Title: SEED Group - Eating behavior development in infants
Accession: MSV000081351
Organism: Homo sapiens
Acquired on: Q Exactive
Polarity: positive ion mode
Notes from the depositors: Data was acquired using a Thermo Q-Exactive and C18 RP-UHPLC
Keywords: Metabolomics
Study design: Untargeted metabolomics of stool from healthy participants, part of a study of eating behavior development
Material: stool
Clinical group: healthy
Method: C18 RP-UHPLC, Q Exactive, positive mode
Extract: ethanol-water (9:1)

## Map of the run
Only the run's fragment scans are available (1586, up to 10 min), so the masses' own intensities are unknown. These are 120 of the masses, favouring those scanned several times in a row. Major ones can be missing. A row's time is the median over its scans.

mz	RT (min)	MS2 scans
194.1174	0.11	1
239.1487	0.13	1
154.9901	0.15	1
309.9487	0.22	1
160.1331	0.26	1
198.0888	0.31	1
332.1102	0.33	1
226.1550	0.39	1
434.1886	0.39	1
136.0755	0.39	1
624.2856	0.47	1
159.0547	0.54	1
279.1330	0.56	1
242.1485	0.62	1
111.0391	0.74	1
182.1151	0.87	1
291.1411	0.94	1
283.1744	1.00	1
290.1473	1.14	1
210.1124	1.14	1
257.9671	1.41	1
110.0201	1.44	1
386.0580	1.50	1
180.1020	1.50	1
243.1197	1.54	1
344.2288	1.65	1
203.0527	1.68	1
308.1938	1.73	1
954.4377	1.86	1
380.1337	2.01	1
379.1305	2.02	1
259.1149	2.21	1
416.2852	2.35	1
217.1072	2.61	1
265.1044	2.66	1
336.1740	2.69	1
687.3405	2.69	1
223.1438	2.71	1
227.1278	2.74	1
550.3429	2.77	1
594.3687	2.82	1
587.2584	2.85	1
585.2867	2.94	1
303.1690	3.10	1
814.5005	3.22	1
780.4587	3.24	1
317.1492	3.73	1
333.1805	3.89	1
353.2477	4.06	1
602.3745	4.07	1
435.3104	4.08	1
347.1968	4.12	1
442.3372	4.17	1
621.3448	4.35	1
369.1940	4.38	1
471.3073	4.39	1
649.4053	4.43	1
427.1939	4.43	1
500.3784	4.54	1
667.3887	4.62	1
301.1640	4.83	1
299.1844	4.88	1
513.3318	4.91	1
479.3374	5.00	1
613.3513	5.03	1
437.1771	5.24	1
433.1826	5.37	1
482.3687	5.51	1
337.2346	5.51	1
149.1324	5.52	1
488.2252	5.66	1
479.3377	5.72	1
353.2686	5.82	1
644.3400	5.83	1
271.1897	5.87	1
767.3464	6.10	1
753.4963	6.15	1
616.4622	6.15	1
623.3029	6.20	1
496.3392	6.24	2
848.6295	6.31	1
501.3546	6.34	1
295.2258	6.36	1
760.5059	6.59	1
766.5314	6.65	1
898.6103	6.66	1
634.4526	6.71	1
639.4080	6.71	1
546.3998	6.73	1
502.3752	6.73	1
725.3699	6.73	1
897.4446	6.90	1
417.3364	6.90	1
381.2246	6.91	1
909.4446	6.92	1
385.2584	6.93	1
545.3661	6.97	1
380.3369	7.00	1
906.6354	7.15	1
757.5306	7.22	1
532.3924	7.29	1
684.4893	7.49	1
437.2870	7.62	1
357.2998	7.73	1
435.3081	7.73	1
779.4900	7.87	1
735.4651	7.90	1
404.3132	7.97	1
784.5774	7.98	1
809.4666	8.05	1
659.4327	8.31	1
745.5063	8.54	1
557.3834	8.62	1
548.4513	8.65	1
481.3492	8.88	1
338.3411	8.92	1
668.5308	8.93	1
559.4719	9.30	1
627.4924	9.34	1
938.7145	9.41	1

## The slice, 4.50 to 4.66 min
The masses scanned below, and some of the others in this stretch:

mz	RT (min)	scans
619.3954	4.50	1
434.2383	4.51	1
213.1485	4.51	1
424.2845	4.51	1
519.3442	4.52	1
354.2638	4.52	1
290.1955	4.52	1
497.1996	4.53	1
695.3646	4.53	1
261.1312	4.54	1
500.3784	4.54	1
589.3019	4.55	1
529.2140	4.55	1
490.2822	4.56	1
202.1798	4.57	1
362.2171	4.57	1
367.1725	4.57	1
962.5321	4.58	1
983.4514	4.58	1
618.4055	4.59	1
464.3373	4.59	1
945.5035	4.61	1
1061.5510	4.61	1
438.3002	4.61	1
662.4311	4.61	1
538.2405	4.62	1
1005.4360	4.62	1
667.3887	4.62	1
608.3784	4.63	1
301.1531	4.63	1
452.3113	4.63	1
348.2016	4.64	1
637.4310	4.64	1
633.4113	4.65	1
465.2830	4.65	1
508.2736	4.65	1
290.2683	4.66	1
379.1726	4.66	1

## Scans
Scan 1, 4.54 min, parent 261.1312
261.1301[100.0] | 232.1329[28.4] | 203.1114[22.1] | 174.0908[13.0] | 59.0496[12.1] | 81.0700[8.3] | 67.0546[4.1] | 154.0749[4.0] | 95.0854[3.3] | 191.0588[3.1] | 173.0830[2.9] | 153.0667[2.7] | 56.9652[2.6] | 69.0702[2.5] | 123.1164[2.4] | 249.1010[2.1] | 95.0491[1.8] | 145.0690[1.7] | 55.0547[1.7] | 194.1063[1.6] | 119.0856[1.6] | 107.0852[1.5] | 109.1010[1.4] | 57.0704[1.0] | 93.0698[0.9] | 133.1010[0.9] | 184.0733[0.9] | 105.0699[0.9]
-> Ion formula probably C10H22NaO6+. Another ion of the same compound would help confirm this.

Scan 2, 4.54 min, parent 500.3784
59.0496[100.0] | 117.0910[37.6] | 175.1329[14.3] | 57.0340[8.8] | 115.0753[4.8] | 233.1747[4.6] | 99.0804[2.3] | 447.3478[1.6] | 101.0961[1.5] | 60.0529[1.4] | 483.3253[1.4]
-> Likely PPG (8), CC(O)COC(C)COC(C)COC(C)COC(C)COC(C)COC(C)COC(C)CO (C24H50O9, [M+NH4]+). (p = 0.72). Likely class: Organooxygen compounds.
Structure candidates for C24H50O9 [M+NH4]+, most likely first: PPG (8), CC(O)COC(C)COC(C)COC(C)COC(C)COC(C)COC(C)COC(C)CO 72% | CC(O)COC(C)COC(C)COC(C)COCC(C)OCC(C)OCC(C)OCC(C)O 6% | not listed 22%
Fragment ions: m/z 57.0340 C3H5O+ | m/z 59.0496 C3H7O+ | m/z 115.0753 C6H11O2+ | m/z 117.0910 C6H13O2+ | m/z 175.1329 C9H19O3+ | m/z 233.1747 C12H25O4+

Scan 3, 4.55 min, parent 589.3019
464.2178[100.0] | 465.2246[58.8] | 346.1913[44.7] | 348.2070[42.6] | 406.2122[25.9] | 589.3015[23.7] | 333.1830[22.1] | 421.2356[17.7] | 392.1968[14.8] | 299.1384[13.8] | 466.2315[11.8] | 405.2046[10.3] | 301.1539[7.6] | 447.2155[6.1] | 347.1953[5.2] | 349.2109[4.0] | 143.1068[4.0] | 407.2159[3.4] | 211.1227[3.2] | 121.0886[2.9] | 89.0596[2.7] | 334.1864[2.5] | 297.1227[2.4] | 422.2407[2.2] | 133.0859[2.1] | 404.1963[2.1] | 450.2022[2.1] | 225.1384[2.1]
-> C33H41N4O6+; most likely C33H40N4O6 as [M+H]+. No structure assigned. (p = 0.84). Likely class: Tetrapyrroles and derivatives.
Structure candidates for C33H40N4O6 [M+H]+, most likely first: CC=C1C(=CC2=NC(=Cc3[nH]c(CC4NC(=O)C(CC)=C4C)c(C)c3CCC(=O)O)C(CCC(=O)O)=C2C)NC(=O)C1C (in silico) 10% | not listed 90%
Fragment ions: m/z 299.1384 C17H19N2O3+ | m/z 301.1539 C17H21N2O3+ | m/z 333.1830 C21H23N3O+• | m/z 346.1913 C22H24N3O+ | m/z 348.2070 C22H26N3O+ | m/z 392.1968 C23H26N3O3+ | m/z 406.2122 C24H28N3O3+ | m/z 447.2155 C28H31O5+ | m/z 464.2178 C26H30N3O5+ | m/z 465.2246 C26H31N3O5+• | m/z 466.2315 C26H32N3O5+ | m/z 589.3015 C33H41N4O6+ (precursor)

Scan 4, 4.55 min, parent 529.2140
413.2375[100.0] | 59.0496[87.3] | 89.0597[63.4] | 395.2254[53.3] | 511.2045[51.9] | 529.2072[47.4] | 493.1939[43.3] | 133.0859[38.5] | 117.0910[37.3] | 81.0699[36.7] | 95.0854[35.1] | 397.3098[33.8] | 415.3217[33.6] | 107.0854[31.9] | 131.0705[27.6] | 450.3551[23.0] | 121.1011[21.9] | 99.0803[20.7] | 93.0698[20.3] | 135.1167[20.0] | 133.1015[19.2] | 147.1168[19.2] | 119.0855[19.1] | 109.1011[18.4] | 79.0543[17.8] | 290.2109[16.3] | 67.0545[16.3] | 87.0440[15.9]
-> Neutral losses: H2O to 511.2045, 2 H2O to 493.1939. Small ions: 147.1168 C11H15+, 135.1167 C10H15+, 131.0705 C6H11O3+, 121.1011 C9H13+, 119.0855 C9H11+, 117.0910 C6H13O2+, 109.1011 C8H13+, 107.0854 C8H11+, 99.0803 C6H11O+, 95.0854 C7H11+, 93.0698 C7H9+, 89.0597 C4H9O2+, 87.0440 C4H7O2+, 81.0699 C6H9+, 79.0543 C6H7+, 67.0545 C5H7+, 59.0496 C3H7O+.

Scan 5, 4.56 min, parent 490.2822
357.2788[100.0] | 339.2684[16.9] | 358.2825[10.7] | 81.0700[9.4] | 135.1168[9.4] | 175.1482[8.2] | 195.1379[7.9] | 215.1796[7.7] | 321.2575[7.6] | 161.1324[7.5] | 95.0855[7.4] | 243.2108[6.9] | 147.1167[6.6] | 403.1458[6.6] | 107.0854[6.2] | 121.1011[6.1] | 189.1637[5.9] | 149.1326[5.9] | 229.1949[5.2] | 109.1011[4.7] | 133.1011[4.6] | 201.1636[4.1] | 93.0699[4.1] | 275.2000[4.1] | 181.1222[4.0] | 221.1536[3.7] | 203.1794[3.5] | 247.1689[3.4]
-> Composition C24H44NO7S+; not identified further.

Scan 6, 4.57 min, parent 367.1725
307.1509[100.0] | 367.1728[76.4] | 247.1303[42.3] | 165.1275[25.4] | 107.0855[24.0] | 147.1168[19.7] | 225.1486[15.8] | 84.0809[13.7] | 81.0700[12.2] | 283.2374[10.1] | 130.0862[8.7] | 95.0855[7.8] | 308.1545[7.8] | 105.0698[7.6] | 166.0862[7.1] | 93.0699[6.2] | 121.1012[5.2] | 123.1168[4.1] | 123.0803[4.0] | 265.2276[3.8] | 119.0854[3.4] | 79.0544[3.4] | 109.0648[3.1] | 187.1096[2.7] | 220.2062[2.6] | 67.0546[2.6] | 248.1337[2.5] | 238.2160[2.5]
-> Neutral losses: C2H4O2 to 307.1509. Small ions: 165.1275 C11H17O+, 147.1168 C11H15+, 130.0862 C6H12NO2+, 121.1012 C9H13+, 107.0855 C8H11+, 105.0698 C8H9+, 95.0855 C7H11+, 93.0699 C7H9+, 84.0809 C5H10N+, 81.0700 C6H9+.

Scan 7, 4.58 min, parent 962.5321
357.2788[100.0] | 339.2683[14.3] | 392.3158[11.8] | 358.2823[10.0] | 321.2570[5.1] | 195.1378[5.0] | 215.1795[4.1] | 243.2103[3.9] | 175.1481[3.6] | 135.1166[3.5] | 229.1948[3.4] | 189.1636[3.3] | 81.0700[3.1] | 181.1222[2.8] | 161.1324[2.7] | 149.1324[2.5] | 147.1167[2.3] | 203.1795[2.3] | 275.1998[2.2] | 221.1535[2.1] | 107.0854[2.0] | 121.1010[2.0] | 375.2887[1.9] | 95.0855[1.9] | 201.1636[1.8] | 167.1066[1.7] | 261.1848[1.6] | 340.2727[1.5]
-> Likely CC(CCC(=O)O)C1CCC2C3CCC4CC(OS(=O)(=O)O)CCC4(C)C3CC(O)C12C or a close isomer (C24H40O7S, [2M+NH4]+). (p = 0.78). Likely class: Steroids and steroid derivatives. Another ion of the same compound would help confirm this.
Fragment ions: m/z 195.1378 C12H19O2+ | m/z 215.1795 C16H23+ | m/z 321.2570 C24H33+ | m/z 339.2683 C24H35O+ | m/z 357.2788 C24H37O2+ | m/z 392.3158 C24H42NO3+

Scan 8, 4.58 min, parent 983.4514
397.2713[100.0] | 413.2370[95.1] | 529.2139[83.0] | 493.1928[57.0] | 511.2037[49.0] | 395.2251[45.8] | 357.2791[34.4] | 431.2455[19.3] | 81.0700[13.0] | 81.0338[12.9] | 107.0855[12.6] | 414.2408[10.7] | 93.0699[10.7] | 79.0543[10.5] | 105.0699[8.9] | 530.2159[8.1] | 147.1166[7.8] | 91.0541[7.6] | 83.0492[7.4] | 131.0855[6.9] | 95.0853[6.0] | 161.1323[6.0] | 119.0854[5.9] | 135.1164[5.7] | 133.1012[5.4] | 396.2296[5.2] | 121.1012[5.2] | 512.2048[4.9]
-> Small ions: 161.1323 C12H17+, 147.1166 C11H15+, 135.1164 C10H15+, 131.0855 C10H11+, 121.1012 C9H13+, 119.0854 C9H11+, 107.0855 C8H11+, 105.0699 C8H9+, 95.0853 C7H11+, 93.0699 C7H9+, 91.0541 C7H7+, 83.0492 C5H7O+, 81.0700 C6H9+, 81.0338 C5H5O+, 79.0543 C6H7+.

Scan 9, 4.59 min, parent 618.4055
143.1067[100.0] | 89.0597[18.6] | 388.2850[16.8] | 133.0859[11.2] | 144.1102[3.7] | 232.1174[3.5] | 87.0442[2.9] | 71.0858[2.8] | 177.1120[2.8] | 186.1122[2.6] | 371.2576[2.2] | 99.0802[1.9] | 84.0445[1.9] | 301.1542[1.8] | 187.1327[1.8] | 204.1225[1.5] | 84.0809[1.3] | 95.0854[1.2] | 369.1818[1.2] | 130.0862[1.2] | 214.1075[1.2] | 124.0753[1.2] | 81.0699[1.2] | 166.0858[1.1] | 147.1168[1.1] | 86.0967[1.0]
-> Likely CCCCCC(=O)OCCOCCOCCOCCOCCOCCOCCOCCOCCOCCOCCO (C28H56O13, [M+NH4]+). (p = 0.71).
Structure candidates for C28H56O13 [M+NH4]+, most likely first: CCCCCC(=O)OCCOCCOCCOCCOCCOCCOCCOCCOCCOCCOCCO 71% | CCC(C)(C)C(=O)OCCOCCOCCOCCOCCOCCOCCOCCOCCOCCOCCO 3% | not listed 26%
Fragment ions: m/z 89.0597 C4H9O2+ from *CCOCCO | m/z 143.1067 C8H15O2+ from *CCOC(=O)CCCCC

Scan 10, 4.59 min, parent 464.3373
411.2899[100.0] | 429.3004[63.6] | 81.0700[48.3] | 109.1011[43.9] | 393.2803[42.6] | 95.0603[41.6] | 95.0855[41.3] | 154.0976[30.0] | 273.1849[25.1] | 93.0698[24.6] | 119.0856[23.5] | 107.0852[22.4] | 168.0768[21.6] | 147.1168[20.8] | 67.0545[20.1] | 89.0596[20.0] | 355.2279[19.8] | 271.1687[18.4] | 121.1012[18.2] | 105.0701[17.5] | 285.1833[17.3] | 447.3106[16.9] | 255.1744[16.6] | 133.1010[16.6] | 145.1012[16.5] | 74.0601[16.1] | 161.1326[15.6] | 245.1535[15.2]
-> C27H46NO5+; most likely C27H42O5 as [M+NH4]+. No structure assigned. (p = 0.86).
Fragment ions: m/z 67.0545 C5H7+ | m/z 81.0700 C6H9+ | m/z 93.0698 C7H9+ | m/z 95.0855 C7H11+ | m/z 105.0701 C8H9+ | m/z 107.0852 C8H11+ | m/z 109.1011 C8H13+ | m/z 119.0856 C9H11+ | m/z 121.1012 C9H13+ | m/z 145.1012 C11H13+ | m/z 147.1168 C11H15+ | m/z 161.1326 C12H17+ | m/z 245.1535 C16H21O2+ | m/z 255.1744 C18H23O+ | m/z 273.1849 C18H25O2+ | m/z 393.2803 C27H37O2+ | m/z 411.2899 C27H39O3+ loss of 2 H2O + NH3 | m/z 429.3004 C27H41O4+ loss of H2O + NH3 | m/z 447.3106 C27H43O5+ loss of NH3

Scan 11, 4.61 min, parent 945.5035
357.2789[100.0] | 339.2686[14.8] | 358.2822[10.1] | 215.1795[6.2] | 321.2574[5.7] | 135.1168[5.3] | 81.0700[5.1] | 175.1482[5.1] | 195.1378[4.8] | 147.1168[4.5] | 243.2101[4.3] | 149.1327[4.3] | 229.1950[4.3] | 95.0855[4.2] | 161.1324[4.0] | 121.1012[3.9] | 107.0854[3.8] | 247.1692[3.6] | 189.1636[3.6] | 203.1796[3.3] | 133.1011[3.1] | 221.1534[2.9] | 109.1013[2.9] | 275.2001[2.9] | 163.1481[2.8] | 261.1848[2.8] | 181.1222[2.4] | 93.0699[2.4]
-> Elutes with scan 7, and together they fit one molecule, C24H40O7S, as [2M+NH4]+ there and [2M+H]+ here. [2M+H]+ of C24H40O7S; a weak lead is CC(CCC(=O)O)C1CCC2C3CCC4CC(OS(=O)(=O)O)CCC4(C)C3CC(O)C12C or something close to it. Another ion of the same compound would help confirm this. (p = 0.69).
Fragment ions: m/z 81.0700 C6H9+ | m/z 95.0855 C7H11+ | m/z 135.1168 C10H15+ | m/z 147.1168 C11H15+ | m/z 149.1327 C11H17+ | m/z 161.1324 C12H17+ | m/z 175.1482 C13H19+ | m/z 195.1378 C12H19O2+ | m/z 215.1795 C16H23+ | m/z 229.1950 C17H25+ | m/z 243.2101 C18H27+ | m/z 321.2574 C24H33+ | m/z 339.2686 C24H35O+ | m/z 357.2789 C24H37O2+

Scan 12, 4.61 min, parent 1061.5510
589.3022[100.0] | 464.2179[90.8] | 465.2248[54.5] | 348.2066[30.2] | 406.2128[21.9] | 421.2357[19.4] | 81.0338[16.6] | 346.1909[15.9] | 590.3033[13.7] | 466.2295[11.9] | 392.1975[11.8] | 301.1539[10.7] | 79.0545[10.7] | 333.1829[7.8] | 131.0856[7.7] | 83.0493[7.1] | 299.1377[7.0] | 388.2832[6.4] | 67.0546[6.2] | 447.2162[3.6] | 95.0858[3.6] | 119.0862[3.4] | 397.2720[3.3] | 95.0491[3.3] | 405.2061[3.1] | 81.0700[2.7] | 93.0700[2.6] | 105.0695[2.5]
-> Small ions: 131.0856 C10H11+, 83.0493 C5H7O+, 81.0338 C5H5O+, 79.0545 C6H7+, 67.0546 C5H7+.

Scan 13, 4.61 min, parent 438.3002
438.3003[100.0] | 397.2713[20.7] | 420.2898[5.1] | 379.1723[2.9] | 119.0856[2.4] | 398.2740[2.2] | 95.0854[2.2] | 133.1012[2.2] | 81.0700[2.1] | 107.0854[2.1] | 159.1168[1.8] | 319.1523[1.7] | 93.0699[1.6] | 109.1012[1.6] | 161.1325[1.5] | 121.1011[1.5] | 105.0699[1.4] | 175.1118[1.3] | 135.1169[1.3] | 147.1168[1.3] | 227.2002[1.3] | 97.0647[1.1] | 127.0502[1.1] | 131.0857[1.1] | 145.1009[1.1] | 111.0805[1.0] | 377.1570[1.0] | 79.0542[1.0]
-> Neutral losses: H2O to 420.2898. Small ions: 161.1325 C12H17+, 159.1168 C12H15+, 147.1168 C11H15+, 145.1009 C11H13+, 135.1169 C10H15+, 131.0857 C10H11+, 127.0502 C5H7N2O2+, 121.1011 C9H13+, 119.0856 C9H11+, 109.1012 C8H13+, 107.0854 C8H11+, 105.0699 C8H9+, 97.0647 C6H9O+, 95.0854 C7H11+, 93.0699 C7H9+, 81.0700 C6H9+.

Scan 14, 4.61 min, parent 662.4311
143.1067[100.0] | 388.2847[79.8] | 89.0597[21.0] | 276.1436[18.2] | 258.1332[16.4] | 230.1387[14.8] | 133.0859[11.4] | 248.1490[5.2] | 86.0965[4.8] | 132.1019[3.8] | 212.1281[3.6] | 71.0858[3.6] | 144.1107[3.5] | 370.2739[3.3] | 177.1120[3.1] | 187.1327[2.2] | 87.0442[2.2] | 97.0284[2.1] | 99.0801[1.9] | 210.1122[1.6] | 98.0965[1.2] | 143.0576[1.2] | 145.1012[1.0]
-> Tentatively CCCCCC(=O)OCCOCCOCCOCCOCCOCCOCCOCCOCCOCCOCCOCCO (C30H60O14, [M+NH4]+). This scan alone may not settle the call. (p = 0.64).
Structure candidates for C30H60O14 [M+NH4]+, most likely first: CCCCCC(=O)OCCOCCOCCOCCOCCOCCOCCOCCOCCOCCOCCOCCO 64% | not listed 36%
Fragment ions: m/z 89.0597 C4H9O2+ | m/z 143.1067 C8H15O2+ | m/z 230.1387 C11H20NO4+ | m/z 248.1490 C11H22NO5+ | m/z 258.1332 C12H20NO5+ | m/z 276.1436 C12H22NO6+

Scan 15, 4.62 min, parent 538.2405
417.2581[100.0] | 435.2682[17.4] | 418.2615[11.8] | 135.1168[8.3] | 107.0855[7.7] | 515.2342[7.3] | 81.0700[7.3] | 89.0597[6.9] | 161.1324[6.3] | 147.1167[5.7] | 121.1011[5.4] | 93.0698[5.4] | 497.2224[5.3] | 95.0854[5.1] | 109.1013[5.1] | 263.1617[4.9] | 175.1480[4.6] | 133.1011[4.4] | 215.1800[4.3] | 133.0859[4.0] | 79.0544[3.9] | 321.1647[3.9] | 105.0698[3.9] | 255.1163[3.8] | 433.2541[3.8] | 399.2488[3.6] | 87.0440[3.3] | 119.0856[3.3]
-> Small ions: 161.1324 C12H17+, 147.1167 C11H15+, 135.1168 C10H15+, 121.1011 C9H13+, 109.1013 C8H13+, 107.0855 C8H11+, 95.0854 C7H11+, 93.0698 C7H9+, 89.0597 C4H9O2+, 81.0700 C6H9+.

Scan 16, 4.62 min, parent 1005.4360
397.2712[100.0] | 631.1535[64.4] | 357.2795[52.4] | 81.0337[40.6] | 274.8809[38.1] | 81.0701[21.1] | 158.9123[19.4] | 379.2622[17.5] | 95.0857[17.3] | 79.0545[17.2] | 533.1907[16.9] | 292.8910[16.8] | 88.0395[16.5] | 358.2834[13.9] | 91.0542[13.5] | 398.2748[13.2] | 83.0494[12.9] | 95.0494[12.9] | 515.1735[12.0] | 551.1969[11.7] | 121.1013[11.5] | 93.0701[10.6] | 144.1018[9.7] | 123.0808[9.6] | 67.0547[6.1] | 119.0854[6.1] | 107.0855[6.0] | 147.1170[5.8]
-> Small ions: 147.1170 C11H15+, 144.1018 C7H14NO2+, 123.0808 C8H11O+, 121.1013 C9H13+, 119.0854 C9H11+, 107.0855 C8H11+, 95.0857 C7H11+, 95.0494 C6H7O+, 93.0701 C7H9+, 91.0542 C7H7+, 88.0395 C3H6NO2+, 83.0494 C5H7O+, 81.0701 C6H9+, 81.0337 C5H5O+, 79.0545 C6H7+, 67.0547 C5H7+.

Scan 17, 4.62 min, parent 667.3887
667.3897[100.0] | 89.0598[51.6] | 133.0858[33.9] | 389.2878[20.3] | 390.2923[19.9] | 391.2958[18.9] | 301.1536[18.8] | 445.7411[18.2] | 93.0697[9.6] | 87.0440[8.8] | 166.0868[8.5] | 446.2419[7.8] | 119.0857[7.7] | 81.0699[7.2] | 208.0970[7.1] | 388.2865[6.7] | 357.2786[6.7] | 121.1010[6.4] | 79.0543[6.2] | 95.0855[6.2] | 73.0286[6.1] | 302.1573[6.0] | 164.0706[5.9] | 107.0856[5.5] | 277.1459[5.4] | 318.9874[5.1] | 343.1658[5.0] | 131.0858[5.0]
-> Appears at about the same time as scan 14, and together they fit one molecule, C30H60O14, as [M+NH4]+ there and [M+Na]+ here. Tentatively CCCCCC(=O)OCCOCCOCCOCCOCCOCCOCCOCCOCCOCCOCCOCCO (C30H60O14, [M+Na]+). Another ion of the same compound would help confirm this. (p = 0.53).
Fragment ions: m/z 73.0286 C3H5O2+ | m/z 79.0543 C6H7+ | m/z 81.0699 C6H9+ | m/z 87.0440 C4H7O2+ | m/z 89.0598 C4H9O2+ | m/z 93.0697 C7H9+ | m/z 95.0855 C7H11+ | m/z 107.0856 C8H11+ | m/z 119.0857 C9H11+ | m/z 121.1010 C9H13+ | m/z 131.0858 C10H11+ | m/z 357.2786 C24H37O2+ | m/z 667.3897 C30H60NaO14+ (precursor)

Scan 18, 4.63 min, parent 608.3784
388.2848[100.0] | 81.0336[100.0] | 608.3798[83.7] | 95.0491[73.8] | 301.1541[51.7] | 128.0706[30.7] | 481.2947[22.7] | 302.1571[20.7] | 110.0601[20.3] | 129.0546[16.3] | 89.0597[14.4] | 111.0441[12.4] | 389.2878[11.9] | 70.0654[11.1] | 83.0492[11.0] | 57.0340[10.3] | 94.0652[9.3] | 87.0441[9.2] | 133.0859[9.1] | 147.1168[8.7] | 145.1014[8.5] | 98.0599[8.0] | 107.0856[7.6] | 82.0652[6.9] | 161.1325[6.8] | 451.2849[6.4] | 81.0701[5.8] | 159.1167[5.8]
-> Small ions: 161.1325 C12H17+, 159.1167 C12H15+, 147.1168 C11H15+, 145.1014 C11H13+, 129.0546 C6H9O3+, 128.0706 C6H10NO2+, 111.0441 C6H7O2+, 110.0601 C6H8NO+, 107.0856 C8H11+, 98.0599 C5H8NO+, 95.0491 C6H7O+, 94.0652 C6H8N+, 89.0597 C4H9O2+, 87.0441 C4H7O2+, 83.0492 C5H7O+, 82.0652 C5H8N+, 81.0701 C6H9+, 81.0336 C5H5O+, 70.0654 C4H8N+, 57.0340 C3H5O+.

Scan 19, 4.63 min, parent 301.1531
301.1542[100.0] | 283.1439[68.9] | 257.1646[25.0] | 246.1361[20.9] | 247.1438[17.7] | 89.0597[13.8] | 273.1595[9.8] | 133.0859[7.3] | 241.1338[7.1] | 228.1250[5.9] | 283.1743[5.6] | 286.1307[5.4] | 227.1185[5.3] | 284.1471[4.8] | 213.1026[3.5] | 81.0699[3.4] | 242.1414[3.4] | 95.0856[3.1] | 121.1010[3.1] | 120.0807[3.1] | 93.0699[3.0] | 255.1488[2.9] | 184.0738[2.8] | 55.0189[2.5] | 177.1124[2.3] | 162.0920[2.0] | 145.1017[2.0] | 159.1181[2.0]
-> C17H21N2O3+; most likely C17H20N2O3 as [M+H]+. No structure assigned. (p = 0.79).
Structure candidates for C17H20N2O3 [M+H]+, most likely first: C=CC1=C(C)C(=O)NC1=Cc1[nH]c(C)c(CCC(=O)O)c1C 16% | not listed 84%
Fragment ions: m/z 81.0699 C6H9+ | m/z 93.0699 C7H9+ | m/z 95.0856 C7H11+ | m/z 120.0807 C8H10N+ | m/z 121.1010 C9H13+ | m/z 213.1026 C13H13N2O+ loss of C4H8O2 | m/z 227.1185 C14H15N2O+ loss of C3H6O2 | m/z 241.1338 C15H17N2O+ loss of C2H4O2 | m/z 246.1361 C14H18N2O2+• | m/z 247.1438 C14H19N2O2+ loss of C3H2O | m/z 255.1488 C16H19N2O+ loss of CH2O2 | m/z 257.1646 C16H21N2O+ loss of CO2 | m/z 273.1595 C16H21N2O2+ loss of CO | m/z 283.1439 C17H19N2O2+ loss of H2O | m/z 301.1542 C17H21N2O3+ (precursor)

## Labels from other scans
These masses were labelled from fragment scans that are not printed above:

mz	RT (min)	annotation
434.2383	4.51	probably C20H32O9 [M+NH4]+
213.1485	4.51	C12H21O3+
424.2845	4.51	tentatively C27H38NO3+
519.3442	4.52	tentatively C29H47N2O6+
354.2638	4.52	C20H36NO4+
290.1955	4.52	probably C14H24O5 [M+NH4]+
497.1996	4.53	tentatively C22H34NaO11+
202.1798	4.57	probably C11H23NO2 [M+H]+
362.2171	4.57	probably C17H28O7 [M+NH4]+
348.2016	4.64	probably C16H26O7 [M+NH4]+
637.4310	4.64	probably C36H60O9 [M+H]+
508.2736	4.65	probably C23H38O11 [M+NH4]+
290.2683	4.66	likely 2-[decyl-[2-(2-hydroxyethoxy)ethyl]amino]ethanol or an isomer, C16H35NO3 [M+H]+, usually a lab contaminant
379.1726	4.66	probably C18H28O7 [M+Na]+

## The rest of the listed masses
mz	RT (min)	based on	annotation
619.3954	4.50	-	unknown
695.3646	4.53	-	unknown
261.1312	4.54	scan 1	tentatively C10H22NaO6+
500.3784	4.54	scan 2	likely PPG (8), C24H50O9 [M+NH4]+, usually a lab contaminant
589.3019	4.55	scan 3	probably C33H40N4O6 [M+H]+
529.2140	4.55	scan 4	unknown
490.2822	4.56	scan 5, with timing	probably [M+NH4]+ of the molecule that gives 962.5321 (C24H40O7S)
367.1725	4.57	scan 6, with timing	probably [M+Na]+ of the molecule that gives 362.2171 (C17H28O7)
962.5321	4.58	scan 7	likely CC(CCC(=O)O)C1CCC2C3CCC4CC(OS(=O)(=O)O)CCC4(C)C3CC(O)C12C or an isomer, C24H40O7S [2M+NH4]+
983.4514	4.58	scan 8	unknown
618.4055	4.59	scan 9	likely CCCCCC(=O)OCCOCCOCCOCCOCCOCCOCCOCCOCCOCCOCCO, C28H56O13 [M+NH4]+, usually a lab contaminant
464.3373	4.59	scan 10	probably C27H42O5 [M+NH4]+
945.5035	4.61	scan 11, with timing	probably [2M+H]+ of the molecule that gives 962.5321 (C24H40O7S)
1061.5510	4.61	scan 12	unknown
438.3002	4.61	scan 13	unknown
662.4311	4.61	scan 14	tentatively CCCCCC(=O)OCCOCCOCCOCCOCCOCCOCCOCCOCCOCCOCCOCCO, C30H60O14 [M+NH4]+, usually a lab contaminant
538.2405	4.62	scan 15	unknown
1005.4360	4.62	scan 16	unknown
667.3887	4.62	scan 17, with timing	probably [M+Na]+ of the molecule that gives 662.4311 (C30H60O14), usually a lab contaminant
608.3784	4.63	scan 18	unknown
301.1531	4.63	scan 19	probably C17H20N2O3 [M+H]+
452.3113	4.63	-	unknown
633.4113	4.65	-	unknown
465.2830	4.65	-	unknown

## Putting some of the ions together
- At 4.57 min, 2 masses probably come from one molecule, C17H28O7: 362.2171 [M+NH4]+ and 367.1725 [M+Na]+.
- At 4.58 min, 3 masses probably come from one molecule, likely CC(CCC(=O)O)C1CCC2C3CCC4CC(OS(=O)(=O)O)CCC4(C)C3CC(O)C12C or an isomer (C24H40O7S): 962.5321 [2M+NH4]+, 490.2822 [M+NH4]+ and 945.5035 [2M+H]+.
- At 4.61 min, 2 masses probably come from one molecule, tentatively CCCCCC(=O)OCCOCCOCCOCCOCCOCCOCCOCCOCCOCCOCCOCCO (C30H60O14), usually a lab contaminant: 662.4311 [M+NH4]+ and 667.3887 [M+Na]+.